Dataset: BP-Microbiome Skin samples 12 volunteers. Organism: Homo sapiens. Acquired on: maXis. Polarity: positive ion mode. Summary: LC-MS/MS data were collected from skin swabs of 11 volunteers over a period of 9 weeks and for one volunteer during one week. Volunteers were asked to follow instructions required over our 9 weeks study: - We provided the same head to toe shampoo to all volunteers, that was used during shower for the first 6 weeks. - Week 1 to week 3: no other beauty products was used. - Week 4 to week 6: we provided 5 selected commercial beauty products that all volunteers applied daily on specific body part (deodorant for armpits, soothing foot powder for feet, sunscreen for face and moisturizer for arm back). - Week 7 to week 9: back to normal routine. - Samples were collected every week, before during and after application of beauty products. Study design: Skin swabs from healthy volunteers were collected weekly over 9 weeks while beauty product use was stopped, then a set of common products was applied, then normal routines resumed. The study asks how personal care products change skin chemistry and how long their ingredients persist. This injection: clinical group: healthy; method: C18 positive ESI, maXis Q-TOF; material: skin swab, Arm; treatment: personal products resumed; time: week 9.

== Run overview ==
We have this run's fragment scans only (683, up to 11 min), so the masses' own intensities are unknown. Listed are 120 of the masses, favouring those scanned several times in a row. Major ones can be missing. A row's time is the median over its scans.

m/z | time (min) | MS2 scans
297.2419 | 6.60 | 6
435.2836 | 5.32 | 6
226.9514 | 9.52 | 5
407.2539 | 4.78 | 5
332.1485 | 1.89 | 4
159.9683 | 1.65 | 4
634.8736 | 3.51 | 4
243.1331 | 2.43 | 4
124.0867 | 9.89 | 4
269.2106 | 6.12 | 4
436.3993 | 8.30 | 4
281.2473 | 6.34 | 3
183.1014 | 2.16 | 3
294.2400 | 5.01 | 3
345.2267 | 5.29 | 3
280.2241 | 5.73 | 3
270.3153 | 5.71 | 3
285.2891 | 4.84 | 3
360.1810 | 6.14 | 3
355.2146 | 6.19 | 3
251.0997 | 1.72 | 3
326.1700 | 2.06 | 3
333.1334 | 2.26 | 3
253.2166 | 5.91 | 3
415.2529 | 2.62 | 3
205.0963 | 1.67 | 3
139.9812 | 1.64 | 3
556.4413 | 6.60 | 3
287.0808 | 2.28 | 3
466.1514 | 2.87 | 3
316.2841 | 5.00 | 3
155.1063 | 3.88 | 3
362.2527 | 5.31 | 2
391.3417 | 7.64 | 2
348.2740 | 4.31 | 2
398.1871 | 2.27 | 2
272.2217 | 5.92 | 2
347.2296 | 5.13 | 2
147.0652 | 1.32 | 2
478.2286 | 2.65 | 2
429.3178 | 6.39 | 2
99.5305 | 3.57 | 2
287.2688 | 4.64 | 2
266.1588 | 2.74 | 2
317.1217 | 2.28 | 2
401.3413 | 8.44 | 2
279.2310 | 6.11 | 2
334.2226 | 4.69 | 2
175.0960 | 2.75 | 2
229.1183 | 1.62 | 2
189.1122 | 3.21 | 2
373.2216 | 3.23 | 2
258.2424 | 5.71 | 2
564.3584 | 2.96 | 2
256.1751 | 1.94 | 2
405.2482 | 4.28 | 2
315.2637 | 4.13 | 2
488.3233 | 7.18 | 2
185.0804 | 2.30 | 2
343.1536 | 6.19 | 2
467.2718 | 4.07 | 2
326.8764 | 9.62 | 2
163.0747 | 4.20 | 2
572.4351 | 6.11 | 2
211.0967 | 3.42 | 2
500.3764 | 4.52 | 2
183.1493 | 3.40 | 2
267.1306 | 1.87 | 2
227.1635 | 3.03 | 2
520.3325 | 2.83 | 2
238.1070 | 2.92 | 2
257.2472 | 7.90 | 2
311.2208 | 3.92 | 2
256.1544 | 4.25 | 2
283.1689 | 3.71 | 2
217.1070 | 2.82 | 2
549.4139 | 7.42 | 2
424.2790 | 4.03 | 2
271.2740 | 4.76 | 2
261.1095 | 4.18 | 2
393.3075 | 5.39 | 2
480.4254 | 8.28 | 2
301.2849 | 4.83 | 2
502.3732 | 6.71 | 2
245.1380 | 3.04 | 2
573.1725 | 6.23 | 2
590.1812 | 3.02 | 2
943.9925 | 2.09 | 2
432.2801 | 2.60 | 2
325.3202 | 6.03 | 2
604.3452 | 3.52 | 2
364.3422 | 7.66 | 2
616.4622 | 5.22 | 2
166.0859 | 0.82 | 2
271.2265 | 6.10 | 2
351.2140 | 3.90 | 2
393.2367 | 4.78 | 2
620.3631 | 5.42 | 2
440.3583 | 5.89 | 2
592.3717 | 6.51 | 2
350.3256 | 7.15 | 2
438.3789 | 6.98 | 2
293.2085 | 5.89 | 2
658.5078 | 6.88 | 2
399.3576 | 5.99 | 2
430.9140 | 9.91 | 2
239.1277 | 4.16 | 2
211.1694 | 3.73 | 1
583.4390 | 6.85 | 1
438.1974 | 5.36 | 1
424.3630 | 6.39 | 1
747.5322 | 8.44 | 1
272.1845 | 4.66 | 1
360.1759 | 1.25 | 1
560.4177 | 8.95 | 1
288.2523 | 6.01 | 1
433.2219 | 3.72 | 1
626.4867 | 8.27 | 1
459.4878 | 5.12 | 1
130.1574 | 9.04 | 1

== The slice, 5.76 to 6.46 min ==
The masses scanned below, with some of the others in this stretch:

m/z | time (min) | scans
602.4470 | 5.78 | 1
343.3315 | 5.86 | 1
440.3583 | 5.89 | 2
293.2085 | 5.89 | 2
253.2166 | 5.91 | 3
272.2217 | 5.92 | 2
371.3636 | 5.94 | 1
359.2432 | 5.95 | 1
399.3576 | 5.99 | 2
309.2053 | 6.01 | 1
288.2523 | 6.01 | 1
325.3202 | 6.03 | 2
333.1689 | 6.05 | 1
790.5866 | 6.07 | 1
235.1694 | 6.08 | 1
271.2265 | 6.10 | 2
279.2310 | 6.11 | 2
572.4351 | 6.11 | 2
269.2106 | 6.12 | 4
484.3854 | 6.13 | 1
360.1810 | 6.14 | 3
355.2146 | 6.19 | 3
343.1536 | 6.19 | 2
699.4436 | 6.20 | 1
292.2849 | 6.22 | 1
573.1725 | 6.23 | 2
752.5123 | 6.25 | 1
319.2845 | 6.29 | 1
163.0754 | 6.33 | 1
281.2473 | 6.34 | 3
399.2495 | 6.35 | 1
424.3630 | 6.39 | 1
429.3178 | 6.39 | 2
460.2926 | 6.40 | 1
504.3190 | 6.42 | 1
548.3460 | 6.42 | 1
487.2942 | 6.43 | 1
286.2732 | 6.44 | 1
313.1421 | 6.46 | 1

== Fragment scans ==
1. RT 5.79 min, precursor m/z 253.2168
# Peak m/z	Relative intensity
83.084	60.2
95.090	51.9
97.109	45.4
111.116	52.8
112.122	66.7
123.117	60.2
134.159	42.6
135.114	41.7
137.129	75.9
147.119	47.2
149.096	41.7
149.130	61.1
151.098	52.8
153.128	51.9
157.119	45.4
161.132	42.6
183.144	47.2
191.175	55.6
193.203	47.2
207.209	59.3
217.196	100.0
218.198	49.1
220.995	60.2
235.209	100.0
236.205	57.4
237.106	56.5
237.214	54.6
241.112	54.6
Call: Ion formula probably C16H29O2+. Much of the strong signal is not assigned to this ion.

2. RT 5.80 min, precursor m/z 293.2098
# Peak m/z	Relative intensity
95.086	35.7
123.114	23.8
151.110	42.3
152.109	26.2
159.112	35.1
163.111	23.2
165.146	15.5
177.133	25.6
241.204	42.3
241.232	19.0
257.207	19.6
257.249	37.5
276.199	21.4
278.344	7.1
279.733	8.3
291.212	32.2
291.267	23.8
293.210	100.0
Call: Ion formula probably C18H29O3+. This spectrum alone may not be enough to confirm it. Much of the strong signal is not assigned to this ion.

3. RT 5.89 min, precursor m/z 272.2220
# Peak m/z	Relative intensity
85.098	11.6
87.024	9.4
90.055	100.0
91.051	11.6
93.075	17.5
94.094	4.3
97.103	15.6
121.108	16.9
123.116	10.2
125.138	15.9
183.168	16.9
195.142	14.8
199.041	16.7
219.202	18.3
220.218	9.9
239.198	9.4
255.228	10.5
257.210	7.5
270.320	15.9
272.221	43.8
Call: Ion C15H30NO3+, likely [M+H]+ of C15H29NO3; structure open.

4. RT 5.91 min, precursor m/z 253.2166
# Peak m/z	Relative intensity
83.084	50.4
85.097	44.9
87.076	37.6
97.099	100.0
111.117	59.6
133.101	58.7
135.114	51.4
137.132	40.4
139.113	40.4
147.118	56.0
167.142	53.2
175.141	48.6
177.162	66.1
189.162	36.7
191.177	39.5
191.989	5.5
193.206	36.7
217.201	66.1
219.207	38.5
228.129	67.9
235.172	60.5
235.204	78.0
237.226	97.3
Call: Ion formula probably C16H29O2+. Much of the strong signal is not assigned to this ion.

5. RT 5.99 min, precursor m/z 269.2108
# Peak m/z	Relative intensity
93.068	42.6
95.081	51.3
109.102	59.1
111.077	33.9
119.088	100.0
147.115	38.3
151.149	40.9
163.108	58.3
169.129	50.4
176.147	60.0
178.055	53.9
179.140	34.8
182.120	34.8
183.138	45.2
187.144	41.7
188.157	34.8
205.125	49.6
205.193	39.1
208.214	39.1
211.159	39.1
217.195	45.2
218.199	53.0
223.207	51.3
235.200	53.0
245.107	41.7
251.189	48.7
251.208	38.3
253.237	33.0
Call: Ion formula C16H29O3+; adduct and structure open. A better scan would help confirm this. Much of the strong signal is not assigned to this ion.

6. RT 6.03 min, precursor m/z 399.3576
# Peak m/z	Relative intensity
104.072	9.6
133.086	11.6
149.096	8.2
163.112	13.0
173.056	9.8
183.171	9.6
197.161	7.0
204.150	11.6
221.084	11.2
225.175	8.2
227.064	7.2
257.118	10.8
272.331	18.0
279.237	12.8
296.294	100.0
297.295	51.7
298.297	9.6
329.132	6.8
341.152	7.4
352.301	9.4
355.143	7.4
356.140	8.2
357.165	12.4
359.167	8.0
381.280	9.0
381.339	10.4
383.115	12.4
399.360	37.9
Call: Ion formula probably C23H47N2O3+.

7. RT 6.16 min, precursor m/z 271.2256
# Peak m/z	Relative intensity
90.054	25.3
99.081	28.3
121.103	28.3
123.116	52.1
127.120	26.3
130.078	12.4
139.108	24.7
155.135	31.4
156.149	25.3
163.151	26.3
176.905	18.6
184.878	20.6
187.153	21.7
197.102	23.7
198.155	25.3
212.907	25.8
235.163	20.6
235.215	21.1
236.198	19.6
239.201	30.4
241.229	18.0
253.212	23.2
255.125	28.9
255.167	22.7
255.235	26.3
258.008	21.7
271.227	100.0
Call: Ion formula probably C16H31O3+. A better scan would help confirm this. Much of the strong signal is not assigned to this ion.

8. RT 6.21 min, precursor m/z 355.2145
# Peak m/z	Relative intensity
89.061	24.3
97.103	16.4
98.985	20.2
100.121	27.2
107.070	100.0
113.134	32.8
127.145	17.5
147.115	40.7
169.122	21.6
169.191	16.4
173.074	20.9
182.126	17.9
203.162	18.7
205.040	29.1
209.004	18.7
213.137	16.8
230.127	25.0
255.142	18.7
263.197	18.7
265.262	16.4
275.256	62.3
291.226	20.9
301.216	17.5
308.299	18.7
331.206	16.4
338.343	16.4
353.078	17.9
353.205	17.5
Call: Ion formula probably C16H35O6S+. A better scan would help confirm this. Much of the strong signal is not assigned to this ion.

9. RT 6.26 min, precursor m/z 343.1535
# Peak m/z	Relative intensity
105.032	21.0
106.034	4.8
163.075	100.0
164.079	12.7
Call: Tentatively Di(propylene glycol) dibenzoate, CC(COCC(C)OC(=O)c1ccccc1)OC(=O)c1ccccc1 (C20H22O5, [M+H]+). A better scan would help confirm this.
Chance of each structure for C20H22O5 [M+H]+:
  Di(propylene glycol) dibenzoate, CC(COCC(C)OC(=O)c1ccccc1)OC(=O)c1ccccc1: 0.55
  2-(2-benzoyloxypropoxy)propyl benzoate, CC(COC(=O)c1ccccc1)OCC(C)OC(=O)c1ccccc1: 0.07
  3-(3-benzoyloxypropoxy)propyl benzoate, O=C(OCCCOCCCOC(=O)c1ccccc1)c1ccccc1: 0.05
  not listed: 0.33

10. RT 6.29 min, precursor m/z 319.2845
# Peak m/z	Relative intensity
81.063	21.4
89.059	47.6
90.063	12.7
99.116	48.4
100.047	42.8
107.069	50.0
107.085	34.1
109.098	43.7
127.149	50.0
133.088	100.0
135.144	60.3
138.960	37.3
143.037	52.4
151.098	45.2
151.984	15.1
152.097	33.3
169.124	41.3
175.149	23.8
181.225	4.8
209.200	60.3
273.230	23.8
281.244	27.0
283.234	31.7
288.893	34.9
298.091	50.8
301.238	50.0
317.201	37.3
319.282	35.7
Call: Ion formula probably C18H39O4+. A better scan would help confirm this. Much of the strong signal is not assigned to this ion.

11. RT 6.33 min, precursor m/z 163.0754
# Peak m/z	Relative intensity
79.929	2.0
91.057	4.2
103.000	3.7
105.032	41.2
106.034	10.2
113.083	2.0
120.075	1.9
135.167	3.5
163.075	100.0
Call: Ion formula C10H11O2+; adduct and structure open. A better scan would help confirm this.
Chance of each structure for C10H10O2 [M+H]+:
  Allyl benzoate, C=CCOC(=O)c1ccccc1: 0.26
  Benzoylacetone, CC(=O)CC(=O)c1ccccc1: 0.16
  cyclopropyl benzoate, O=C(OC1CC1)c1ccccc1: 0.05
  2-(oxiran-2-yl)-1-phenylethanone, O=C(CC1CO1)c1ccccc1: 0.03
  not listed: 0.50

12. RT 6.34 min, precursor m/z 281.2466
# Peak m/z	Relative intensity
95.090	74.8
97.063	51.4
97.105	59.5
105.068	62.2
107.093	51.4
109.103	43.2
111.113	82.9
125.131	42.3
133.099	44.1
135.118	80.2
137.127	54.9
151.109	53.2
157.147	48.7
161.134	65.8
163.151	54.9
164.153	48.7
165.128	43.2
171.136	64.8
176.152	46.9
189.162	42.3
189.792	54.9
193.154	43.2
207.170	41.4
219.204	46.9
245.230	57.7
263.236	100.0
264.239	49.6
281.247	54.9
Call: Ion formula C18H33O2+; adduct and structure open. Much of the strong signal is not assigned to this ion.

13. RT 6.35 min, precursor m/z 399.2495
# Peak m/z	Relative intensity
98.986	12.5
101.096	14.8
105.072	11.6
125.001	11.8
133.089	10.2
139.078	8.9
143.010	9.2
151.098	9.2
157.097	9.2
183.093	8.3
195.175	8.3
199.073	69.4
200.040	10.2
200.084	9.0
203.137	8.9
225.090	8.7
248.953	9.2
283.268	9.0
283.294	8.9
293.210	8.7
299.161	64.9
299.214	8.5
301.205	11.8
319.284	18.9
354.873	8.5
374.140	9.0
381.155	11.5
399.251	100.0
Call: [M+H]+ of C18H39O7P; a weak lead is Tri(butoxyethyl)phosphate, CCCCOCCOP(=O)(OCCOCCCC)OCCOCCCC or something close to it.
Chance of each structure for C18H39O7P [M+H]+:
  Tri(butoxyethyl)phosphate, CCCCOCCOP(=O)(OCCOCCCC)OCCOCCCC: 0.63
  tris[1-(2-methylpropoxy)ethyl] phosphate, CC(C)COC(C)OP(=O)(OC(C)OCC(C)C)OC(C)OCC(C)C: 0.08
  not listed: 0.29

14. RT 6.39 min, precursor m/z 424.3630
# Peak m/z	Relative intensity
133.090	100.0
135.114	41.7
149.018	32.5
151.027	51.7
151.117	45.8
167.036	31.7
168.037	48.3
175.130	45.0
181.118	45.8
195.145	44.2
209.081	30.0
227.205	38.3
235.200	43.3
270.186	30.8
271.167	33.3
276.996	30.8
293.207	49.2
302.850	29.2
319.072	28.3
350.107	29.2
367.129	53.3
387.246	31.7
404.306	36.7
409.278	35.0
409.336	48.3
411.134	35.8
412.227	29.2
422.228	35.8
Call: Ion formula probably C22H50NO6+. A better scan would help confirm this. Much of the strong signal is not assigned to this ion.

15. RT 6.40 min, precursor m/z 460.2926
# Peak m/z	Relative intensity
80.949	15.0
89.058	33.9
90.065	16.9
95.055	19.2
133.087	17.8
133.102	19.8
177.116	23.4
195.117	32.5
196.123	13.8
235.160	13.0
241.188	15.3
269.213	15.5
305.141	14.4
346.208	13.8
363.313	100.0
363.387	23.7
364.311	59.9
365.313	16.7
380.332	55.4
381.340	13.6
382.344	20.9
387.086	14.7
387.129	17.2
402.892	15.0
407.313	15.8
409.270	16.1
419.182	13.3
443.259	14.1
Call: Ion formula C20H46NO8S+; adduct and structure open. A better scan would help confirm this. Much of the strong signal is not assigned to this ion.

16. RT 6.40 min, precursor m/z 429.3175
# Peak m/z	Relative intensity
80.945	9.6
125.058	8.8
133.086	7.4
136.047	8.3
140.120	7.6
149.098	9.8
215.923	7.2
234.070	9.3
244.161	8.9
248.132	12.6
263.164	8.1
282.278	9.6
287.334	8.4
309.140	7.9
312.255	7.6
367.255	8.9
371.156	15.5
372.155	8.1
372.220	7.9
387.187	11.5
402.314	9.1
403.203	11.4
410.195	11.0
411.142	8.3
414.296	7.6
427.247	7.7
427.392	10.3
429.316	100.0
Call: Ion formula probably C22H46NaO6+. This ion alone may not settle the call.

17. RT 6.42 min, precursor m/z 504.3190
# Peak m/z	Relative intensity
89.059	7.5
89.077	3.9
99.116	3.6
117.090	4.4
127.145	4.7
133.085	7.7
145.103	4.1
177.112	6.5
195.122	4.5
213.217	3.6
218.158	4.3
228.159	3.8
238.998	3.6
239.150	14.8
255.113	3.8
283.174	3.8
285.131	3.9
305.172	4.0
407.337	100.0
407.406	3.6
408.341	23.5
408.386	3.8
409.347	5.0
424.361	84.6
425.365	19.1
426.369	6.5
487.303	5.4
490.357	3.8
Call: [M+NH4]+ of C22H46O9S; a weak lead is C12-alkyl-5-ethoxy-sulfate, CCCCCCCCCCCCOCCOCCOCCOCCOCCOS(=O)(=O)O or something close to it.

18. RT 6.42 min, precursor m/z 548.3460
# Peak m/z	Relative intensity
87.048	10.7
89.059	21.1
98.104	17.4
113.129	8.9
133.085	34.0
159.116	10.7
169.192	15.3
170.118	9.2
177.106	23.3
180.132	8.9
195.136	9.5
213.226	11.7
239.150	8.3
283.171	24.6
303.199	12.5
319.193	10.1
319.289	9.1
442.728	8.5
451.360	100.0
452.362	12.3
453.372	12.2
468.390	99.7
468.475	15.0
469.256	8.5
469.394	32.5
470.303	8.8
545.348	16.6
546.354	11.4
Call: Ion formula probably C24H54NO10S+. A better scan would help confirm this.

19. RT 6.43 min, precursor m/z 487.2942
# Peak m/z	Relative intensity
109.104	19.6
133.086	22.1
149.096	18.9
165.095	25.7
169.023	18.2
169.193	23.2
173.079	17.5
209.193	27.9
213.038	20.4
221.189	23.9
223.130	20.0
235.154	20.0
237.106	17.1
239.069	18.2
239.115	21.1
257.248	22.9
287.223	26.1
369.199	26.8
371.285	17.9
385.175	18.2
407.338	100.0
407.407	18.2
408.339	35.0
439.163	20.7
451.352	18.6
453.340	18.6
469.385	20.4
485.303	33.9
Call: Appears at about the same time as scan 17, and the two masses fit one molecule, C22H46O9S, as [M+NH4]+ there and [M+H]+ here. So this ion is probably C22H47O9S+.

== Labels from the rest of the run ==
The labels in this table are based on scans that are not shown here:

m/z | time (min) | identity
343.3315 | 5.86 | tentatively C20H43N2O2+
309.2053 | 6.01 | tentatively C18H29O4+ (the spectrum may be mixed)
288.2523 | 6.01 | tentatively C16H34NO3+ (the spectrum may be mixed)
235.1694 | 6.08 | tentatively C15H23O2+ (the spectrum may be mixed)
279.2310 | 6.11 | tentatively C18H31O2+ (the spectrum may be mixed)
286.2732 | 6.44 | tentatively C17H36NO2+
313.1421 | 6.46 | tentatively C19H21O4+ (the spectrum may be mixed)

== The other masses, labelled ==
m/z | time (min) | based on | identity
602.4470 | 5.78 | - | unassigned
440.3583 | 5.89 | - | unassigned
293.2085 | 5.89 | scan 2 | tentatively C18H29O3+ (the spectrum may be mixed)
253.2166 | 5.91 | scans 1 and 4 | tentatively C16H29O2+ (the spectrum may be mixed)
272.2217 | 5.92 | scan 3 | probably C15H29NO3 [M+H]+
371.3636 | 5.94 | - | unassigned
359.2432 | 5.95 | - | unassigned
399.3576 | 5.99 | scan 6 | tentatively C23H47N2O3+
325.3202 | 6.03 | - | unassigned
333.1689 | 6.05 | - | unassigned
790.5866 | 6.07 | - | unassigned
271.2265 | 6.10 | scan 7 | tentatively C16H31O3+ (the spectrum may be mixed)
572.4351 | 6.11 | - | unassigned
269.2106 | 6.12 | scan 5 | probably C16H29O3+ (the spectrum may be mixed)
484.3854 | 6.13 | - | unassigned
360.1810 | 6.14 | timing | probably [M+NH4]+ of the molecule that gives 343.1536 (tentatively Di(propylene glycol) dibenzoate), usually a lab contaminant
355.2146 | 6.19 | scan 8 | tentatively C16H35O6S+ (the spectrum may be mixed)
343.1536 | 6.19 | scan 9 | tentatively Di(propylene glycol) dibenzoate, C20H22O5 [M+H]+, usually a lab contaminant
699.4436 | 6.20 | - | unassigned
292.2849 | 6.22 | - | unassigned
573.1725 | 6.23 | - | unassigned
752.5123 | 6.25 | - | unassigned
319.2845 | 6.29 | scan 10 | tentatively C18H39O4+ (the spectrum may be mixed)
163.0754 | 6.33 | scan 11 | probably C10H11O2+
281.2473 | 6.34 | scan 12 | probably C18H33O2+ (the spectrum may be mixed)
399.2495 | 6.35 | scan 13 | tentatively Tri(butoxyethyl)phosphate or an isomer, C18H39O7P [M+H]+, usually a lab contaminant
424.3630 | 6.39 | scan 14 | tentatively C22H50NO6+ (the spectrum may be mixed)
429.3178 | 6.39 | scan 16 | tentatively C22H46NaO6+
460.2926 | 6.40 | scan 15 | probably C20H46NO8S+ (the spectrum may be mixed)
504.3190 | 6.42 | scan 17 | tentatively C12-alkyl-5-ethoxy-sulfate or an isomer, C22H46O9S [M+NH4]+, usually a lab contaminant
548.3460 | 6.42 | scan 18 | tentatively C24H54NO10S+
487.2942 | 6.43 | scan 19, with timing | probably [M+H]+ of the molecule that gives 504.3190 (tentatively C12-alkyl-5-ethoxy-sulfate or an isomer), usually a lab contaminant

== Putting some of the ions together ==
- At 6.19 min, 2 masses probably come from one molecule, tentatively Di(propylene glycol) dibenzoate (C20H22O5), usually a lab contaminant: 343.1536 [M+H]+ and 360.1810 [M+NH4]+.
- At 6.42 min, 2 masses probably come from one molecule, tentatively C12-alkyl-5-ethoxy-sulfate or an isomer (C22H46O9S), usually a lab contaminant: 504.3190 [M+NH4]+ and 487.2942 [M+H]+.